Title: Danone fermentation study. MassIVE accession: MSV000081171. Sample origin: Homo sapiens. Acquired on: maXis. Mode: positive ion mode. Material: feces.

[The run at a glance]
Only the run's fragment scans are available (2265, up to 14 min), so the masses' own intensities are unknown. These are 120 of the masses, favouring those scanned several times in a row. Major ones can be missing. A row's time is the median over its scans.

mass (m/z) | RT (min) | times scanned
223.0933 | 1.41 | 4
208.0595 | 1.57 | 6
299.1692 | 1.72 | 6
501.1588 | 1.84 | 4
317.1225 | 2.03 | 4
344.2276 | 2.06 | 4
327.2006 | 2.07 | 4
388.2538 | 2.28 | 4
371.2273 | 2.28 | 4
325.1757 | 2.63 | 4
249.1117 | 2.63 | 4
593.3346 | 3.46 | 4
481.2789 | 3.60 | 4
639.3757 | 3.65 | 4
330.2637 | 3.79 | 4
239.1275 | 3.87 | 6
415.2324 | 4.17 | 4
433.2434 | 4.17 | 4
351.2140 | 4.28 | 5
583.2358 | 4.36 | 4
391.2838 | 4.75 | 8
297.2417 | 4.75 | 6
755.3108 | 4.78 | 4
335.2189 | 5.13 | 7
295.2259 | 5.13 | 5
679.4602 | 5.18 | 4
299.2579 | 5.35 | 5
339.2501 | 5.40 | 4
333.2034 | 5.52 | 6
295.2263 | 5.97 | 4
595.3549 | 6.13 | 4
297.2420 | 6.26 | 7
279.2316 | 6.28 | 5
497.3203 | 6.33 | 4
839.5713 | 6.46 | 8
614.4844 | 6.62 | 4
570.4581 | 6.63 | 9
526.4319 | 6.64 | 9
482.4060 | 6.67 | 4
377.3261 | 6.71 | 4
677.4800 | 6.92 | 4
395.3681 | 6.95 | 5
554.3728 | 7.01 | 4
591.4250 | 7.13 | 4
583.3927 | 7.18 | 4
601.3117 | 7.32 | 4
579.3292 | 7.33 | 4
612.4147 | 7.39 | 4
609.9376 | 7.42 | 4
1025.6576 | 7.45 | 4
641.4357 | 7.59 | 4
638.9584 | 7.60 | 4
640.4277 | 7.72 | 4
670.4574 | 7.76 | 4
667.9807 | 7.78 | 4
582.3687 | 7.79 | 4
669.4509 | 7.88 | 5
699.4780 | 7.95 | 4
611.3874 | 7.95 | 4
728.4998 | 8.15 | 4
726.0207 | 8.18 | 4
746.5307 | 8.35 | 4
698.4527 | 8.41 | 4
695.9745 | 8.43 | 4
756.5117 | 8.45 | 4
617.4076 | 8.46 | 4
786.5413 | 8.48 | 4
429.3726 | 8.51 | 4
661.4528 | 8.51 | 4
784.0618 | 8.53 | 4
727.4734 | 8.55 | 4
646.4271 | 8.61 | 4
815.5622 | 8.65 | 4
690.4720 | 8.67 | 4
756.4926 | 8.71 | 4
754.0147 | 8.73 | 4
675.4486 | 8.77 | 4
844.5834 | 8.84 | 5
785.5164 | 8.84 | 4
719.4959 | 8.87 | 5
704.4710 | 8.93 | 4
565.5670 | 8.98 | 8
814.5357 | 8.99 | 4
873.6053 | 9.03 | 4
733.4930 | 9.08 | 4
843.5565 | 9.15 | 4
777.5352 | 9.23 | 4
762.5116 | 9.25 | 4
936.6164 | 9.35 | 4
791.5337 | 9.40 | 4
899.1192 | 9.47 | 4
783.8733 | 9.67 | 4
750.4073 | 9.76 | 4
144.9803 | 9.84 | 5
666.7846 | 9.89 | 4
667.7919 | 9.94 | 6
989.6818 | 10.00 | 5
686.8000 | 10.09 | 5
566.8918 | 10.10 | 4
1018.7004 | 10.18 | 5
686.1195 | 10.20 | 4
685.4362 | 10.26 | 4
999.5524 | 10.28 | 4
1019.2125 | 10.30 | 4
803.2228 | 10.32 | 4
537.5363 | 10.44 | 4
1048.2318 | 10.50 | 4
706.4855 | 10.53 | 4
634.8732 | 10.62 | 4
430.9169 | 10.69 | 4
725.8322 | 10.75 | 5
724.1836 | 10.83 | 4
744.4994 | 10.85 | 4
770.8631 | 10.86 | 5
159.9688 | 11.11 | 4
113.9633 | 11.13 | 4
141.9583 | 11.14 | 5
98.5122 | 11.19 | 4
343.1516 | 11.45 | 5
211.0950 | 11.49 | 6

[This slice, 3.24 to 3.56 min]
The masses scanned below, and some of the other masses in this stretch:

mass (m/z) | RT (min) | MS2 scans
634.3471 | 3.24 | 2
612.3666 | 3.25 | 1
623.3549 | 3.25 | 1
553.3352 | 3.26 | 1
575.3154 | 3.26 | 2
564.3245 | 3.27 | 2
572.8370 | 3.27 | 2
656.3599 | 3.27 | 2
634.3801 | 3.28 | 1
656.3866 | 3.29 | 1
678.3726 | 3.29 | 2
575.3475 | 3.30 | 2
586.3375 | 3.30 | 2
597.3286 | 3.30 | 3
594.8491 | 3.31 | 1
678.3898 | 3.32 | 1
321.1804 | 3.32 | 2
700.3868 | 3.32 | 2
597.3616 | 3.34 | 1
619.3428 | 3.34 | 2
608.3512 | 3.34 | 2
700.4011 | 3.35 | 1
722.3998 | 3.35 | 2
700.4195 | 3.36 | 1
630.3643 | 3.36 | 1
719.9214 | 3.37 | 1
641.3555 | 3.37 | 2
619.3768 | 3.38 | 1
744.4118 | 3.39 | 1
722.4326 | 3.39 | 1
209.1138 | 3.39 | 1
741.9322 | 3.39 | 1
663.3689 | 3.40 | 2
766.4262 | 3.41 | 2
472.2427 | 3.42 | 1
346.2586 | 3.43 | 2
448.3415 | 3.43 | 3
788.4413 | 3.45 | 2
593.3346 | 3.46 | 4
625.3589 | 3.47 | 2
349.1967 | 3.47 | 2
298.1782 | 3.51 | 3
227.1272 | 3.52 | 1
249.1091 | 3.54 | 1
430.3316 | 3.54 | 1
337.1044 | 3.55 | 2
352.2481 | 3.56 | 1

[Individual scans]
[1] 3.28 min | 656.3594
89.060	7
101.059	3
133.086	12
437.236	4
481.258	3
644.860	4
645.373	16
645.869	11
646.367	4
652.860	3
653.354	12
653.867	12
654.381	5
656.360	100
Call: Small ions: 89.060 C4H9O2+.

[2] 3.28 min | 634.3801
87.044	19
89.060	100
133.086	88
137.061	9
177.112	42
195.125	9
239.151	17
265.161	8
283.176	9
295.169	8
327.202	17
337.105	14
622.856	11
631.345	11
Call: Small ions: 133.086 C6H13O3+, 89.060 C4H9O2+, 87.044 C4H7O2+.

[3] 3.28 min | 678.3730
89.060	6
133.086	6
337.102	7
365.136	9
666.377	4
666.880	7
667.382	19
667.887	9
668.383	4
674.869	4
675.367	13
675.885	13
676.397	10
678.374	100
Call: Small ions: 133.086 C6H13O3+, 89.060 C4H9O2+.

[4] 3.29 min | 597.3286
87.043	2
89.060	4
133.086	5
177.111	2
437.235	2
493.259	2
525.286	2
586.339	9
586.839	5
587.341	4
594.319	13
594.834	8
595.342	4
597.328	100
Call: Small ions: 133.086 C6H13O3+, 89.060 C4H9O2+, 87.043 C4H7O2+.

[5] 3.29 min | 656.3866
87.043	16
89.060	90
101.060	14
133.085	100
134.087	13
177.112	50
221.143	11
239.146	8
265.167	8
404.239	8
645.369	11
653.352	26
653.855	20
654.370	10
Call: Small ions: 101.060 C5H9O2+, 89.060 C4H9O2+, 87.043 C4H7O2+.

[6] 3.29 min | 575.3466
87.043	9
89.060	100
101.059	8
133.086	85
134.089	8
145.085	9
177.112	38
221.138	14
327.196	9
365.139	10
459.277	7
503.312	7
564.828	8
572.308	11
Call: Small ions: 133.086 C6H13O3+, 89.060 C4H9O2+.

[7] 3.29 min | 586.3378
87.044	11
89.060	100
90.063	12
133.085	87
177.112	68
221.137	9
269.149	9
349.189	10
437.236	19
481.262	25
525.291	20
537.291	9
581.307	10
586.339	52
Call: Small ions: 89.060 C4H9O2+, 87.044 C4H7O2+.

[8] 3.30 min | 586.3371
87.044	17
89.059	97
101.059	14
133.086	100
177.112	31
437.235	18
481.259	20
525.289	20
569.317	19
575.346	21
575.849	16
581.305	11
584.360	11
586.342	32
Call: Small ions: 89.059 C4H9O2+, 87.044 C4H7O2+.

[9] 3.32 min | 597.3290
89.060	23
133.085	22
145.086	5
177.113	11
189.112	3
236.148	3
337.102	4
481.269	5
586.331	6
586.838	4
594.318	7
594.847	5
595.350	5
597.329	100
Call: Small ions: 145.086 C7H13O3+, 89.060 C4H9O2+.

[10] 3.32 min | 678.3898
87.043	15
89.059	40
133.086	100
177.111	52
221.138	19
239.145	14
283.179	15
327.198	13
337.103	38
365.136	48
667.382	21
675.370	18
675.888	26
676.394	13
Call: Small ions: 89.059 C4H9O2+, 87.043 C4H7O2+.

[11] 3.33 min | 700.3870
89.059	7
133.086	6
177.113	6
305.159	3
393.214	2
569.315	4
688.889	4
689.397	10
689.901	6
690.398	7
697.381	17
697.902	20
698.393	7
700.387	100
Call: Small ions: 133.086 C6H13O3+, 89.059 C4H9O2+.

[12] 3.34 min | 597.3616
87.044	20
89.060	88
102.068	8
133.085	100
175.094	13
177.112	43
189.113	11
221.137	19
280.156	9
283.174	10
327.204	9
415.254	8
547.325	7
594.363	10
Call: Small ions: 89.060 C4H9O2+, 87.044 C4H7O2+.

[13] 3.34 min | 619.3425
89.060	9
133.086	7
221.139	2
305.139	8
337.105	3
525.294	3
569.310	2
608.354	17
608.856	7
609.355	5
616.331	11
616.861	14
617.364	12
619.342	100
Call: Small ions: 133.086 C6H13O3+, 89.060 C4H9O2+.

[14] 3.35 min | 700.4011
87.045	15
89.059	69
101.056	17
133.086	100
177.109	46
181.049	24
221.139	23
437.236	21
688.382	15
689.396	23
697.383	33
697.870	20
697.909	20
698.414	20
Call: Small ions: 133.086 C6H13O3+, 89.059 C4H9O2+, 87.045 C4H7O2+.

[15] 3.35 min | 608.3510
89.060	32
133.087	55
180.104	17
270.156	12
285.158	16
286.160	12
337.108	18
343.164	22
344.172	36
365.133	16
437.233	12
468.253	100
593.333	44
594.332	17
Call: Small ions: 133.087 C6H13O3+, 89.060 C4H9O2+.

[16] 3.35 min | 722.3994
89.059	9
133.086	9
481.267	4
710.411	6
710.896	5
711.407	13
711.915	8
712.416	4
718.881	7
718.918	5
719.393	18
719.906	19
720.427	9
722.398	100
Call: Small ions: 133.086 C6H13O3+, 89.059 C4H9O2+.

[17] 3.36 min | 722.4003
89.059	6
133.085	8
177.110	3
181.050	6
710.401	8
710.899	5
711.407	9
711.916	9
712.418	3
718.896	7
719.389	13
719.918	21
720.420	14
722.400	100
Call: Small ions: 89.059 C4H9O2+.

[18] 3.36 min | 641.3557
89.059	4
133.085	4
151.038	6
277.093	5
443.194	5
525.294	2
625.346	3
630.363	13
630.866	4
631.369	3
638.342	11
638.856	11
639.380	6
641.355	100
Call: Tentative composition C34H49N4O8+. Another ion of the same compound would help confirm this.

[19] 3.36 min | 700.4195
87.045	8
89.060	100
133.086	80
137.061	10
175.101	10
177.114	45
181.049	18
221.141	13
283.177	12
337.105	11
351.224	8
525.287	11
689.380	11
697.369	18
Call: Small ions: 133.086 C6H13O3+, 89.060 C4H9O2+.

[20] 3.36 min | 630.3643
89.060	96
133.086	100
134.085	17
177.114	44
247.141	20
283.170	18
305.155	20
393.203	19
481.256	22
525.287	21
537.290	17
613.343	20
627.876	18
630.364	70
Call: Small ions: 133.086 C6H13O3+, 89.060 C4H9O2+.

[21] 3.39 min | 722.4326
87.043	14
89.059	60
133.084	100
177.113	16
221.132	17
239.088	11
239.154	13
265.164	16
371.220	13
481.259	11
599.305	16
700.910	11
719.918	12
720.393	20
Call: Tentative composition C36H60N5O10+. Another ion of the same compound would help confirm this.
Annotated peaks:
  599.305 C33H45NO9+•
  371.220 C23H31O4+
  239.154 C16H19N2+
  239.088 C7H15N2O7+
  221.132 C17H17+

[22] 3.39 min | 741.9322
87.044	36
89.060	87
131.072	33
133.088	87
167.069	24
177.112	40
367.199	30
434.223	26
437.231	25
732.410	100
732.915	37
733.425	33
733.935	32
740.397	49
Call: Small ions: 89.060 C4H9O2+, 87.044 C4H7O2+.

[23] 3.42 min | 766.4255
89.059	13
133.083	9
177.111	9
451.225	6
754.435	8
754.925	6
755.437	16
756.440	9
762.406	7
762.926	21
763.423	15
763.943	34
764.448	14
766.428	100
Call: Small ions: 89.059 C4H9O2+.

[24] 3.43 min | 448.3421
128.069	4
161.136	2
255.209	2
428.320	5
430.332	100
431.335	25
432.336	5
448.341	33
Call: Composition C27H46NO4+; not identified further. A better scan would help confirm this.
Annotated peaks:
  448.341 precursor
  430.332 C27H44NO3+ (H2O lost)

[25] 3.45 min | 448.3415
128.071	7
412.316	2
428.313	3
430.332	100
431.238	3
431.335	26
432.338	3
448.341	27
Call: Composition C27H46NO4+; not identified further. A better scan would help confirm this.
Annotated peaks:
  448.341 precursor
  430.332 C27H44NO3+ (H2O lost)
  128.071 C6H10NO2+

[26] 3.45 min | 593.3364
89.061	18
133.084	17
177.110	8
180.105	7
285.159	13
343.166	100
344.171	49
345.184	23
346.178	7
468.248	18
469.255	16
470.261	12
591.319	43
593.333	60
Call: Ion C33H45N4O6+, likely [M+H]+ of C33H44N4O6; structure open.
Possible structures for C33H44N4O6 [M+H]+ (probability):
  CCC1=C(C)C(=O)NC1CC1=NC(=Cc2[nH]c(CC3NC(=O)C(CC)C3C)c(C)c2CCC(=O)O)C(CCC(=O)O)=C1C (in silico): 0.12
  CCC=C(C)C(Cc1[nH]c(C=C2N=C(CC3NC(=O)C(C)=C3CC)C(C)=C2CCC(=O)O)c(CCC(=O)O)c1C)NC=O: 0.04
  none of these: 0.84
Annotated peaks:
  593.333 precursor
  469.255 C28H37O6+
  468.248 C26H34N3O5+
  345.184 C24H25O2+
  343.166 C19H23N2O4+
  285.159 C17H21N2O2+

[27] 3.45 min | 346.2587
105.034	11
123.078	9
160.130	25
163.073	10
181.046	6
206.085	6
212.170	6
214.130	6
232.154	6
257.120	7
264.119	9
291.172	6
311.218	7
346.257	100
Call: Tentative composition C18H36NO5+. A better scan would help confirm this.

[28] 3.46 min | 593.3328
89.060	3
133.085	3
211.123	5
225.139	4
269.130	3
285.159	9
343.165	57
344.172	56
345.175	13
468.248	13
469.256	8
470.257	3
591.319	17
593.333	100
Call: Ion C33H45N4O6+, likely [M+H]+ of C33H44N4O6; structure open.
Possible structures for C33H44N4O6 [M+H]+ (probability):
  CCC1=C(C)C(=O)NC1CC1=NC(=Cc2[nH]c(CC3NC(=O)C(CC)C3C)c(C)c2CCC(=O)O)C(CCC(=O)O)=C1C (in silico): 0.12
  CCC=C(C)C(Cc1[nH]c(C=C2N=C(CC3NC(=O)C(C)=C3CC)C(C)=C2CCC(=O)O)c(CCC(=O)O)c1C)NC=O: 0.04
  none of these: 0.84
Annotated peaks:
  593.333 precursor
  469.256 C28H37O6+
  468.248 C26H34N3O5+
  344.172 C19H24N2O4+•
  343.165 C19H23N2O4+
  285.159 C17H21N2O2+
  225.139 C15H17N2+
  211.123 C14H15N2+

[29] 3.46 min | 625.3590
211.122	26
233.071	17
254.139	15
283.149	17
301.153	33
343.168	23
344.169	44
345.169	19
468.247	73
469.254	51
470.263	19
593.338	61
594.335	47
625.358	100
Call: Ion C34H49N4O7+, likely [M+H]+ of C34H48N4O7; structure open. A better scan would help confirm this.
Annotated peaks:
  625.358 precursor
  470.263 C26H36N3O5+
  469.254 C26H35N3O5+•
  468.247 C26H34N3O5+
  344.169 C16H26NO7+
  343.168 C24H23O2+
  301.153 C17H21N2O3+
  254.139 C13H20NO4+
  233.071 C15H9N2O+
  211.122 C14H15N2+

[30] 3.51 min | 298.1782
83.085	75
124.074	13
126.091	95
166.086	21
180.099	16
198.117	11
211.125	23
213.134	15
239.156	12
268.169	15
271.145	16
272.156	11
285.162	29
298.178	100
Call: Tentative composition C19H24NO2+. A better scan would help confirm this.
Annotated peaks:
  298.178 precursor
  268.169 C18H22NO+ (CH2O lost)
  166.086 C9H12NO2+
  126.091 C7H12NO+
  83.085 C6H11+

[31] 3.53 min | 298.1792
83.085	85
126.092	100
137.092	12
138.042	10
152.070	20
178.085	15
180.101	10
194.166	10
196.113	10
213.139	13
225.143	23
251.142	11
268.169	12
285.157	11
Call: Tentative composition C17H25NNaO2+. A better scan would help confirm this.

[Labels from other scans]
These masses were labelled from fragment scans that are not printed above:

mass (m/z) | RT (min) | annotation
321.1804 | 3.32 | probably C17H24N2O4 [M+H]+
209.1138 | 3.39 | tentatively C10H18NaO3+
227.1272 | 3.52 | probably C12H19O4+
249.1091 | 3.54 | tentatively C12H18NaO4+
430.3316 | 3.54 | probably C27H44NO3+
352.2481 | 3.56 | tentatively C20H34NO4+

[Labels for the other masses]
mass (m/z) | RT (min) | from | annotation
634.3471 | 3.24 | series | likely a PEG-type polymer or detergent, one of a series with steps of C2H4O
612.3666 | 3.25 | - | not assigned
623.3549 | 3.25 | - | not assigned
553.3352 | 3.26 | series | likely a PEG-type polymer or detergent, one of a series with steps of C2H4O
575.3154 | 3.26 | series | likely a PEG-type polymer or detergent, one of a series with steps of C2H4O
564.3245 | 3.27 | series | likely a PEG-type polymer or detergent, one of a series with steps of C2H4O
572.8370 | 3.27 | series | likely a PEG-type polymer or detergent, one of a series with steps of C2H4O
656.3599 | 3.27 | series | likely a PEG-type polymer or detergent, one of a series with steps of C2H4O
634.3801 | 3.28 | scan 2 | not assigned
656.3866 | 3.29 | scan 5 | not assigned
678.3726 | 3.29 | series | likely a PEG-type polymer or detergent, one of a series with steps of C2H4O
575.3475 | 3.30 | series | likely a PEG-type polymer or detergent, one of a series with steps of C2H4O
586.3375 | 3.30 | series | likely a PEG-type polymer or detergent, one of a series with steps of C2H4O
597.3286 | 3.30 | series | likely a PEG-type polymer or detergent, one of a series with steps of C2H4O
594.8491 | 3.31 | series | likely a PEG-type polymer or detergent, one of a series with steps of C2H4O
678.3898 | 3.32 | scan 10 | not assigned
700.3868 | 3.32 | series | likely a PEG-type polymer or detergent, one of a series with steps of C2H4O
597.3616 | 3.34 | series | likely a PEG-type polymer or detergent, one of a series with steps of C2H4O
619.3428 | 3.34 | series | likely a PEG-type polymer or detergent, one of a series with steps of C2H4O
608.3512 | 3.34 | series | likely a PEG-type polymer or detergent, one of a series with steps of C2H4O
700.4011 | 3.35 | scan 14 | not assigned
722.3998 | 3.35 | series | likely a PEG-type polymer or detergent, one of a series with steps of C2H4O
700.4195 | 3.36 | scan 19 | not assigned
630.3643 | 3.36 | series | likely a PEG-type polymer or detergent, one of a series with steps of C2H4O
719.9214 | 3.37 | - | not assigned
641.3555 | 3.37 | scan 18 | tentatively C34H49N4O8+
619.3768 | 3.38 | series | likely a PEG-type polymer or detergent, one of a series with steps of C2H4O
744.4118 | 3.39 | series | likely a PEG-type polymer or detergent, one of a series with steps of C2H4O
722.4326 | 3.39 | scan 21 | tentatively C36H60N5O10+
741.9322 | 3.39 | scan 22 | not assigned
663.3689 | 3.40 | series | likely a PEG-type polymer or detergent, one of a series with steps of C2H4O
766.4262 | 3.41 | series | likely a PEG-type polymer or detergent, one of a series with steps of C2H4O
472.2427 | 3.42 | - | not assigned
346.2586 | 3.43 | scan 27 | tentatively C18H36NO5+
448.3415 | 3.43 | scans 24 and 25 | probably C27H46NO4+
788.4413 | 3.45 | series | likely a PEG-type polymer or detergent, one of a series with steps of C2H4O
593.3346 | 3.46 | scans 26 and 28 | probably C33H44N4O6 [M+H]+
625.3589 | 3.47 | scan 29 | probably C34H48N4O7 [M+H]+
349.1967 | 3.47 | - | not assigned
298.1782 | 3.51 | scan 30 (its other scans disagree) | tentatively C19H24NO2+
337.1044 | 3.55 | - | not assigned